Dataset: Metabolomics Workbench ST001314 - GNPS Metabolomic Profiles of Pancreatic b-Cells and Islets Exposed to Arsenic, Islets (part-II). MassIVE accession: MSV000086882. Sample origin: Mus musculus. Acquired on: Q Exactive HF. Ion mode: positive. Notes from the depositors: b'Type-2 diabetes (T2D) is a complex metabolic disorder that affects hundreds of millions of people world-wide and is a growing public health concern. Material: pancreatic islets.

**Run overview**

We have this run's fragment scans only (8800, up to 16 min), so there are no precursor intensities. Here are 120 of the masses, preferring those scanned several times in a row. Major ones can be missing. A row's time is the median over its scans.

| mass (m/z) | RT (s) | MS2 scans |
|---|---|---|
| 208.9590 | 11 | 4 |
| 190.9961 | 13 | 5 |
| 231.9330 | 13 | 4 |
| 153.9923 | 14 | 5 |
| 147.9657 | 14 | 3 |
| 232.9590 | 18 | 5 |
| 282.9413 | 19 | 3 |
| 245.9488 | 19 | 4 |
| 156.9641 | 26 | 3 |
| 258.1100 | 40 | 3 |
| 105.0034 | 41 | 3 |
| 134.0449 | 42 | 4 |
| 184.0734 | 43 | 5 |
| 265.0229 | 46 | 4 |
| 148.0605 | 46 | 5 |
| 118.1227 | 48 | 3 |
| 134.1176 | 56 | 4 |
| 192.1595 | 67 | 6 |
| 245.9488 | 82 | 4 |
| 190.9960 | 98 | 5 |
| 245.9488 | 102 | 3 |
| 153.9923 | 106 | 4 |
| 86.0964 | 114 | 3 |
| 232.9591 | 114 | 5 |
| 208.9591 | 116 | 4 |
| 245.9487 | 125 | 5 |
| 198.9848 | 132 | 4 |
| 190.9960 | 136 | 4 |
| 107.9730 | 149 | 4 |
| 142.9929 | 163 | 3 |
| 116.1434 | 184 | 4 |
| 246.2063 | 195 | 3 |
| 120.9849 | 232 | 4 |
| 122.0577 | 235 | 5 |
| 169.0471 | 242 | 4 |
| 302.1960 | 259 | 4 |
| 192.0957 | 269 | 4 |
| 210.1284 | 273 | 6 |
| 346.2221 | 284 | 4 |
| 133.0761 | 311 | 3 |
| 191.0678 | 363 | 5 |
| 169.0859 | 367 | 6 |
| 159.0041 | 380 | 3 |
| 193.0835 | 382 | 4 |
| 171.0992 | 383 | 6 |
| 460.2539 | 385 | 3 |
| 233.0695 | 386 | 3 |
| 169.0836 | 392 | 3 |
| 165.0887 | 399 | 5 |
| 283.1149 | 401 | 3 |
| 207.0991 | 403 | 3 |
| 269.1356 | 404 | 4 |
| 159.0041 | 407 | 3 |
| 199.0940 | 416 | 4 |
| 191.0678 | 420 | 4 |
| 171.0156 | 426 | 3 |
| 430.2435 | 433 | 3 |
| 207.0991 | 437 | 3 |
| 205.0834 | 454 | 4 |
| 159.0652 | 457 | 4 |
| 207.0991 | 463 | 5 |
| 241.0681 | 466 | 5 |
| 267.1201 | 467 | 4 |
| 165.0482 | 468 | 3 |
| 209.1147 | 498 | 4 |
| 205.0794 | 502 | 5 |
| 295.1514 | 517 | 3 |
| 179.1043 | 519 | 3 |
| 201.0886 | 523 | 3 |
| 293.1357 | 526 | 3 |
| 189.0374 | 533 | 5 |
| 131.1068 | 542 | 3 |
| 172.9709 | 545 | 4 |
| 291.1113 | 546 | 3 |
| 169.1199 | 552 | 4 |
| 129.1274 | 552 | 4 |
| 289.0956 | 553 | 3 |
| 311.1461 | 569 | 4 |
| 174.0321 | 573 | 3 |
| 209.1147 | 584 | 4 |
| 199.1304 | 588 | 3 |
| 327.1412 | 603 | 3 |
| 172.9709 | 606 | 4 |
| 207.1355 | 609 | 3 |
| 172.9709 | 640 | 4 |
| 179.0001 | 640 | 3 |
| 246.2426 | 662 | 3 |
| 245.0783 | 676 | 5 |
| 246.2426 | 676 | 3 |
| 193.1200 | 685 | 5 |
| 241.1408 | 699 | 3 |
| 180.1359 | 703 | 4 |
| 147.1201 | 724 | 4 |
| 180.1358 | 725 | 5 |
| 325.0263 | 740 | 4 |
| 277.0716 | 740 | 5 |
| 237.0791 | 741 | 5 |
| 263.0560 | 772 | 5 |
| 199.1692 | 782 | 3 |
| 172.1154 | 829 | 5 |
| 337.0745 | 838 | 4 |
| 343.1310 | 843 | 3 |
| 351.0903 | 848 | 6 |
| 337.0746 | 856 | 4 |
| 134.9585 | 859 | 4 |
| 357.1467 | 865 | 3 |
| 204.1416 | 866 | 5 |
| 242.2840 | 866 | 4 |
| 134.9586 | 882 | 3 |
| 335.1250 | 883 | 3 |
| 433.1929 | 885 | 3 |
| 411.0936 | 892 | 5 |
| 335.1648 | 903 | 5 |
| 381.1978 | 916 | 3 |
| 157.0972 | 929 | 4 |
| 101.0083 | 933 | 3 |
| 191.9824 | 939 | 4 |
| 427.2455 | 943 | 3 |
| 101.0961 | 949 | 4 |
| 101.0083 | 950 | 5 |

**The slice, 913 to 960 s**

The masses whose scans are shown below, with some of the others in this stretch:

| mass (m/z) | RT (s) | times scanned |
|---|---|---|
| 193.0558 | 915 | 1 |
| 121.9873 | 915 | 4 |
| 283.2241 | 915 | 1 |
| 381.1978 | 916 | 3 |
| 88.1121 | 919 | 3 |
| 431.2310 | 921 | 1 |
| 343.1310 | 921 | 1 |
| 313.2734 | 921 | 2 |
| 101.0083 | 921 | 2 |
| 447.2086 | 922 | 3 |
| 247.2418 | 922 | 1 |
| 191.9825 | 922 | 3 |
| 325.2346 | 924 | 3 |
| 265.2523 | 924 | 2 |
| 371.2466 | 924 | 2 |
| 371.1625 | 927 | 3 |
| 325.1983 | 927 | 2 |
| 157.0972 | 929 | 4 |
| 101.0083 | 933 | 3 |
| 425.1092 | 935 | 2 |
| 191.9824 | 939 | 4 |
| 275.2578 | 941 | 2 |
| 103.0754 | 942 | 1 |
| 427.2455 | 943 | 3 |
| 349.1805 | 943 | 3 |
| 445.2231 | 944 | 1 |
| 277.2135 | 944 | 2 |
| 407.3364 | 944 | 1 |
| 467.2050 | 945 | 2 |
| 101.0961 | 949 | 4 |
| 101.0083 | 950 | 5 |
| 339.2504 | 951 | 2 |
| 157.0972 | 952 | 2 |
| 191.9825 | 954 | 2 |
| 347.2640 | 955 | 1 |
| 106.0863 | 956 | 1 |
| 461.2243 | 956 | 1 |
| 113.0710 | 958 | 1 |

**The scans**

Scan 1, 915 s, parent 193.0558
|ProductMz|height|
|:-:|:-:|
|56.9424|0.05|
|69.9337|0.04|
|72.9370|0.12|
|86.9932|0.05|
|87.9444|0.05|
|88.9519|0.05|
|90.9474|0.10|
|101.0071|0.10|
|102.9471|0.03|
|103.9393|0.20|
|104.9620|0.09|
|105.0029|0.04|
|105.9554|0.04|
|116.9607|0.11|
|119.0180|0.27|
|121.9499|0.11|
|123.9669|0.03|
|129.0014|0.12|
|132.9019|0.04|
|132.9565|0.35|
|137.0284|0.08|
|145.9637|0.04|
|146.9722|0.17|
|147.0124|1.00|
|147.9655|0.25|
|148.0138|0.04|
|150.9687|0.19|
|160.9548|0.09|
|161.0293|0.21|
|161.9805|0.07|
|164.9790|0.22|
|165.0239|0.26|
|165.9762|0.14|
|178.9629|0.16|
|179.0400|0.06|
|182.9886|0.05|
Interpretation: Losses from the precursor: C2H4 to 165.0239, CH4O to 161.0293. No confident formula. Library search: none.

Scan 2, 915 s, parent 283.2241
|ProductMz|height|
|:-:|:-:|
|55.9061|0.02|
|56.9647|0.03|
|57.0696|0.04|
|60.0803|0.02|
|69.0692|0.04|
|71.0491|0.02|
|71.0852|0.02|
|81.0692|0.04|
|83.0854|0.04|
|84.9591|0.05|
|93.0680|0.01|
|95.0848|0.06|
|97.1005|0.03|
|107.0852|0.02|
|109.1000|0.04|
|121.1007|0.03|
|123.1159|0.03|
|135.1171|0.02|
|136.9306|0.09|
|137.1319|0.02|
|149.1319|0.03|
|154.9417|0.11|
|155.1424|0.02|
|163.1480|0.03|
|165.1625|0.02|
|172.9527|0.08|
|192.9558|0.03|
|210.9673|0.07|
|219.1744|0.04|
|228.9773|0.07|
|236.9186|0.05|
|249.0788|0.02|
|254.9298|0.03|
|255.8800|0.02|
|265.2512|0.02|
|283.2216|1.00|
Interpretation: No confident formula. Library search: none.

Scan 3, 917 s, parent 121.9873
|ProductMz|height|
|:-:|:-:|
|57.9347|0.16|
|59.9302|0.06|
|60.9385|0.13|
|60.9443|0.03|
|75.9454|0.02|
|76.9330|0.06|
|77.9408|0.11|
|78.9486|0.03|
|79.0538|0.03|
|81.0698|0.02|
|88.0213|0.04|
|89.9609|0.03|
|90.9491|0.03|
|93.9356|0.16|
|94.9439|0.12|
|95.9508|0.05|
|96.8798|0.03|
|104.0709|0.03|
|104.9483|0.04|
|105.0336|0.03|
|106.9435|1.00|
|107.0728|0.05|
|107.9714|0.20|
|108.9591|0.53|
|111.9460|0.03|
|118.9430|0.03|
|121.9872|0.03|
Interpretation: Likely inorganic or metal-containing ion. Estimated probability 0.80.

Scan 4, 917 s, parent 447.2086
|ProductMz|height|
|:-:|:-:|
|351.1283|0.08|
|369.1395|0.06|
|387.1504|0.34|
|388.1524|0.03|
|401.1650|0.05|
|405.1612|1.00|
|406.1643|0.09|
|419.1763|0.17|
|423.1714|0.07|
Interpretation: Losses from the precursor: C2H4 to 419.1763, C3H6 to 405.1612. No confident formula. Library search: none.

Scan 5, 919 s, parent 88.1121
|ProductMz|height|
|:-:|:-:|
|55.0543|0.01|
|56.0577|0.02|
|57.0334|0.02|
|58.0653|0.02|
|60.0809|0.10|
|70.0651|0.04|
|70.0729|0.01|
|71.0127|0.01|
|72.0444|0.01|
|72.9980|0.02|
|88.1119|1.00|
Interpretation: Likely formula C5H13N ([M+H]+, ion C5H14N+). Estimated probability 0.89. Class: Organonitrogen compounds.
Assigned peaks: 88.1119 C5H14N+ (precursor); 60.0809 C3H10N+; 58.0653 C3H8N+
Possible structures for C5H13N [M+H]+ (probability): N-ethylpropan-1-amine, CCCNCC 19%; N,N-Diethylmethylamine, CCN(C)CC 10%; N-ethylpropan-2-amine, CCNC(C)C 4%; Isoamylamine, CC(C)CCN 4%; Pentylamine, CCCCCN 4%; other 59%

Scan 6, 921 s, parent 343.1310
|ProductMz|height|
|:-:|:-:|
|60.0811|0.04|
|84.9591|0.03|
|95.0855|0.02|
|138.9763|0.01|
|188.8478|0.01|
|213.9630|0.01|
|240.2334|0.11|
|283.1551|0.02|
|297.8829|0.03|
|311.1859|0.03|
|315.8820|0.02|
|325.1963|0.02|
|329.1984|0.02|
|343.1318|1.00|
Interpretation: No confident formula. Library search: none.

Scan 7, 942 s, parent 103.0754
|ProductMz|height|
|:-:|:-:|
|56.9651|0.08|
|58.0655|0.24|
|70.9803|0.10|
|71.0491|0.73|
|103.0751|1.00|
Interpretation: Likely formula C5H10O2 ([M+H]+, ion C5H11O2+). Estimated probability 0.97.
Assigned peaks: 103.0751 C5H11O2+ (precursor); 71.0491 C4H7O+
Possible structures for C5H10O2 [M+H]+ (probability): Methyl isobutyrate, COC(=O)C(C)C 45%; Methyl butyrate, CCCC(=O)OC 10%; other 45%

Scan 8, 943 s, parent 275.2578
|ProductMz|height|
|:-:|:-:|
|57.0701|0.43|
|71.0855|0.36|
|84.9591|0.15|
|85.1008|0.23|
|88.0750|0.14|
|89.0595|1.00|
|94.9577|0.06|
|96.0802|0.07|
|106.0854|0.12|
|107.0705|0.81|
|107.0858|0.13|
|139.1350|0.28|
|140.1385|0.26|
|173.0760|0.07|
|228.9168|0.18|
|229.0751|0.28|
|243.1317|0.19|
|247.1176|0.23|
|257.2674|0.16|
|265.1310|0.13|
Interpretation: Likely formula C16H34O3 ([M+H]+, ion C16H35O3+). Estimated probability 0.95.
Assigned peaks: 107.0858 C8H11+; 107.0705 C4H11O3+; 85.1008 C6H13+; 71.0855 C5H11+; 57.0701 C4H9+
Possible structures for C16H34O3 [M+H]+ (probability): 2-(2-dodecoxyethoxy)ethanol, CCCCCCCCCCCCOCCOCCO 44%; 2-[2-(9-methylundecoxy)ethoxy]ethanol, CCC(C)CCCCCCCCOCCOCCO 3%; 2-(2-dodecan-2-yloxyethoxy)ethanol, CCCCCCCCCCC(C)OCCOCCO 3%; other 50%

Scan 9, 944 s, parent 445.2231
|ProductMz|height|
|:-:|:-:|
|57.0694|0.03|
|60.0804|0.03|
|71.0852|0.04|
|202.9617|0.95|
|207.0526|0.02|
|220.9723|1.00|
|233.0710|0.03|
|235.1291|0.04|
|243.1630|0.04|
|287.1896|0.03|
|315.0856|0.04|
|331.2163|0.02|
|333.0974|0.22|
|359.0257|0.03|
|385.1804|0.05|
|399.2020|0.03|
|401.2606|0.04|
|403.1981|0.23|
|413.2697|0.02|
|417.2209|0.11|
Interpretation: Likely Docusate, CCCCC(CC)COC(=O)CC(C(=O)OCC(CC)CCCC)S(=O)(=O)O (C20H38O7S, [M+Na]+). Estimated probability 0.87.
Assigned peaks: 333.0974 C12H22NaO7S+; 220.9723 C4H6NaO7S+; 202.9617 C4H4NaO6S+
Possible structures for C20H38O7S [M+Na]+ (probability): Docusate, CCCCC(CC)COC(=O)CC(C(=O)OCC(CC)CCCC)S(=O)(=O)O 87%; other 13%

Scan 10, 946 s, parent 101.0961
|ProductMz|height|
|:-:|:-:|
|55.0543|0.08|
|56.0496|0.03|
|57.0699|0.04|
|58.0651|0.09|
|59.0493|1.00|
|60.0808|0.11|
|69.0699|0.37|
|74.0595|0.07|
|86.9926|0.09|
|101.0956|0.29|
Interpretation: The ion is C6H13O+. Estimated probability 1.00. Class: Organooxygen compounds.
Assigned peaks: 101.0956 C6H13O+ (precursor); 69.0699 C5H9+; 59.0493 C3H7O+; 55.0543 C4H7+

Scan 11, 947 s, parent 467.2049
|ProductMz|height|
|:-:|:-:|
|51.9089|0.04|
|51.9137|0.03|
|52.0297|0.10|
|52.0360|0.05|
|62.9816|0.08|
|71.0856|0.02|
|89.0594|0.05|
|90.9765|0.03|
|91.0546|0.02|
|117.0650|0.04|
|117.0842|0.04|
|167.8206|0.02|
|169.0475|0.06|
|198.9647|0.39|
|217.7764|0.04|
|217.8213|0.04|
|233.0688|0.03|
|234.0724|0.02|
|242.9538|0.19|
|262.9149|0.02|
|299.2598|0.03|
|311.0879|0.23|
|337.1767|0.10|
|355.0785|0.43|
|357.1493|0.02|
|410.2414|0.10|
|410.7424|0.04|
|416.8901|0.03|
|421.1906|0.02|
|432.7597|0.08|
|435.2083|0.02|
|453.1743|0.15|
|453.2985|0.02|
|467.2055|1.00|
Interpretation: Appears at about the same time as scan 9, and the two masses fit one molecule, C20H38O7S, as [M+Na]+ there and [M+2Na-H]+ here. Without that clue: No confident formula. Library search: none.

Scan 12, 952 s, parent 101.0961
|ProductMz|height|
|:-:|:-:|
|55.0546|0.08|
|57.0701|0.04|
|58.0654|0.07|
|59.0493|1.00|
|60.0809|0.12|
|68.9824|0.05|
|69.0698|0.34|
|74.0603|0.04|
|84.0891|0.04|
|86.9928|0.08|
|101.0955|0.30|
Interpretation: The ion is C6H13O+. Estimated probability 1.00.
Assigned peaks: 101.0955 C6H13O+ (precursor); 69.0698 C5H9+; 59.0493 C3H7O+; 55.0546 C4H7+

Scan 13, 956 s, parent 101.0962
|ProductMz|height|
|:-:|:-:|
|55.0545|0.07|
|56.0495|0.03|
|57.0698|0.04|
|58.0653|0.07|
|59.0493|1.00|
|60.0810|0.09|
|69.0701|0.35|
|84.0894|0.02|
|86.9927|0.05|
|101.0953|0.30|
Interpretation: The ion is C6H13O+. Estimated probability 1.00.
Assigned peaks: 101.0953 C6H13O+ (precursor); 69.0701 C5H9+; 59.0493 C3H7O+; 55.0545 C4H7+

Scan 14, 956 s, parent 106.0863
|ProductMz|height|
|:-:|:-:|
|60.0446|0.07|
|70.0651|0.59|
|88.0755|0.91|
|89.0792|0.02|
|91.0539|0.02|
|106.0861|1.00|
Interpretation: C4H11NO2, seen as [M+H]+; assigned to Diethanolamine, OCCNCCO. Estimated probability 0.92. Class: Organonitrogen compounds.
Assigned peaks: 106.0861 C4H12NO2+ (precursor); 88.0755 C4H10NO+; 70.0651 C4H8N+; 60.0446 C2H6NO+
Possible structures for C4H11NO2 [M+H]+ (probability): Diethanolamine, OCCNCCO 92%; other 8%

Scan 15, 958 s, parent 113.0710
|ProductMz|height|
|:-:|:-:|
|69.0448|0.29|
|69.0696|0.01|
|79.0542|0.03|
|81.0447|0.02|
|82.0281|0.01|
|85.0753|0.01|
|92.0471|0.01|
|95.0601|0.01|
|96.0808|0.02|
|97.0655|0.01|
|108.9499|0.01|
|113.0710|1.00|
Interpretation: The ion is C5H9N2O+. Possibly formed in the source. Estimated probability 1.00.
Assigned peaks: 113.0710 C5H9N2O+ (precursor); 95.0601 C5H7N2+; 81.0447 C4H5N2+; 69.0448 C3H5N2+

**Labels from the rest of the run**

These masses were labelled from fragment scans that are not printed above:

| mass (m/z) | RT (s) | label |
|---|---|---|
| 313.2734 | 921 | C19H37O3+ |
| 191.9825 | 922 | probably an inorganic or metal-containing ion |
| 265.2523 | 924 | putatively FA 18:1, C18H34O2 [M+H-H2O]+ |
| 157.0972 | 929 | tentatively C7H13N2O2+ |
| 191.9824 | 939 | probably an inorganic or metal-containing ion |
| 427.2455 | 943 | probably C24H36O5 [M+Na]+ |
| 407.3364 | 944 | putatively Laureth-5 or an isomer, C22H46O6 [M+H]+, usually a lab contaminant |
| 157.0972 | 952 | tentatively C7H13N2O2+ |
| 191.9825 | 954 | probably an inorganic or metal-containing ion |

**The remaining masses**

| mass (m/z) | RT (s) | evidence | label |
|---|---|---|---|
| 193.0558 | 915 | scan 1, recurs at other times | unlabelled (perhaps background, or a peak's tail) |
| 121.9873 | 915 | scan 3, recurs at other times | probably an inorganic or metal-containing ion (perhaps background, or a peak's tail) |
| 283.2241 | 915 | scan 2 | unlabelled |
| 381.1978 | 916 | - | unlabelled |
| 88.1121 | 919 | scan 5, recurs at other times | probably C5H13N [M+H]+ (perhaps background, or a peak's tail) |
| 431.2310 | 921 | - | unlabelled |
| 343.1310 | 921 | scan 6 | unlabelled |
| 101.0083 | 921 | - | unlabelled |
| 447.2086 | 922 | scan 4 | unlabelled |
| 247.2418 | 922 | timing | probably [M+H-2H2O]+ of the molecule that gives 265.2523 (putatively FA 18:1) |
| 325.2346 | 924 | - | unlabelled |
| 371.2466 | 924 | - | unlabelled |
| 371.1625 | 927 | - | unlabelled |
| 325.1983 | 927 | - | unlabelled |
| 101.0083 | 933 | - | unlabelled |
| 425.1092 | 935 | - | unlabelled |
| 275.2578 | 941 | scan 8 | probably C16H34O3 [M+H]+, in a PEG-type series, so probably a contaminant |
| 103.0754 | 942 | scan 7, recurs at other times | probably C5H10O2 [M+H]+ (perhaps background, or a peak's tail) |
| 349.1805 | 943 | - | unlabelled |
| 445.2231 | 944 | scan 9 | likely Docusate, C20H38O7S [M+Na]+, usually a lab contaminant |
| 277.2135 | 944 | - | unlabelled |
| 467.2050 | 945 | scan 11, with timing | probably [M+2Na-H]+ of the molecule that gives 445.2231 (likely Docusate), usually a lab contaminant |
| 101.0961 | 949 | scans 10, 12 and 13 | C6H13O+ |
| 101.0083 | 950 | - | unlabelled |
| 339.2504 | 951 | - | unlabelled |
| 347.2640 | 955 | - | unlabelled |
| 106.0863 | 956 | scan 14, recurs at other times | Diethanolamine, C4H11NO2 [M+H]+, usually a lab contaminant (perhaps background, or a peak's tail) |
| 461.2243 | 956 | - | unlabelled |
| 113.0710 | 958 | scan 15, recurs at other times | C5H9N2O+ (perhaps background, or a peak's tail) |

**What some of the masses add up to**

- At 924 s, 2 masses probably come from one molecule, putatively FA 18:1 (C18H34O2): 265.2523 [M+H-H2O]+ and 247.2418 [M+H-2H2O]+.
- At 944 s, 2 masses probably come from one molecule, likely Docusate (C20H38O7S), usually a lab contaminant: 445.2231 [M+Na]+ and 467.2050 [M+2Na-H]+.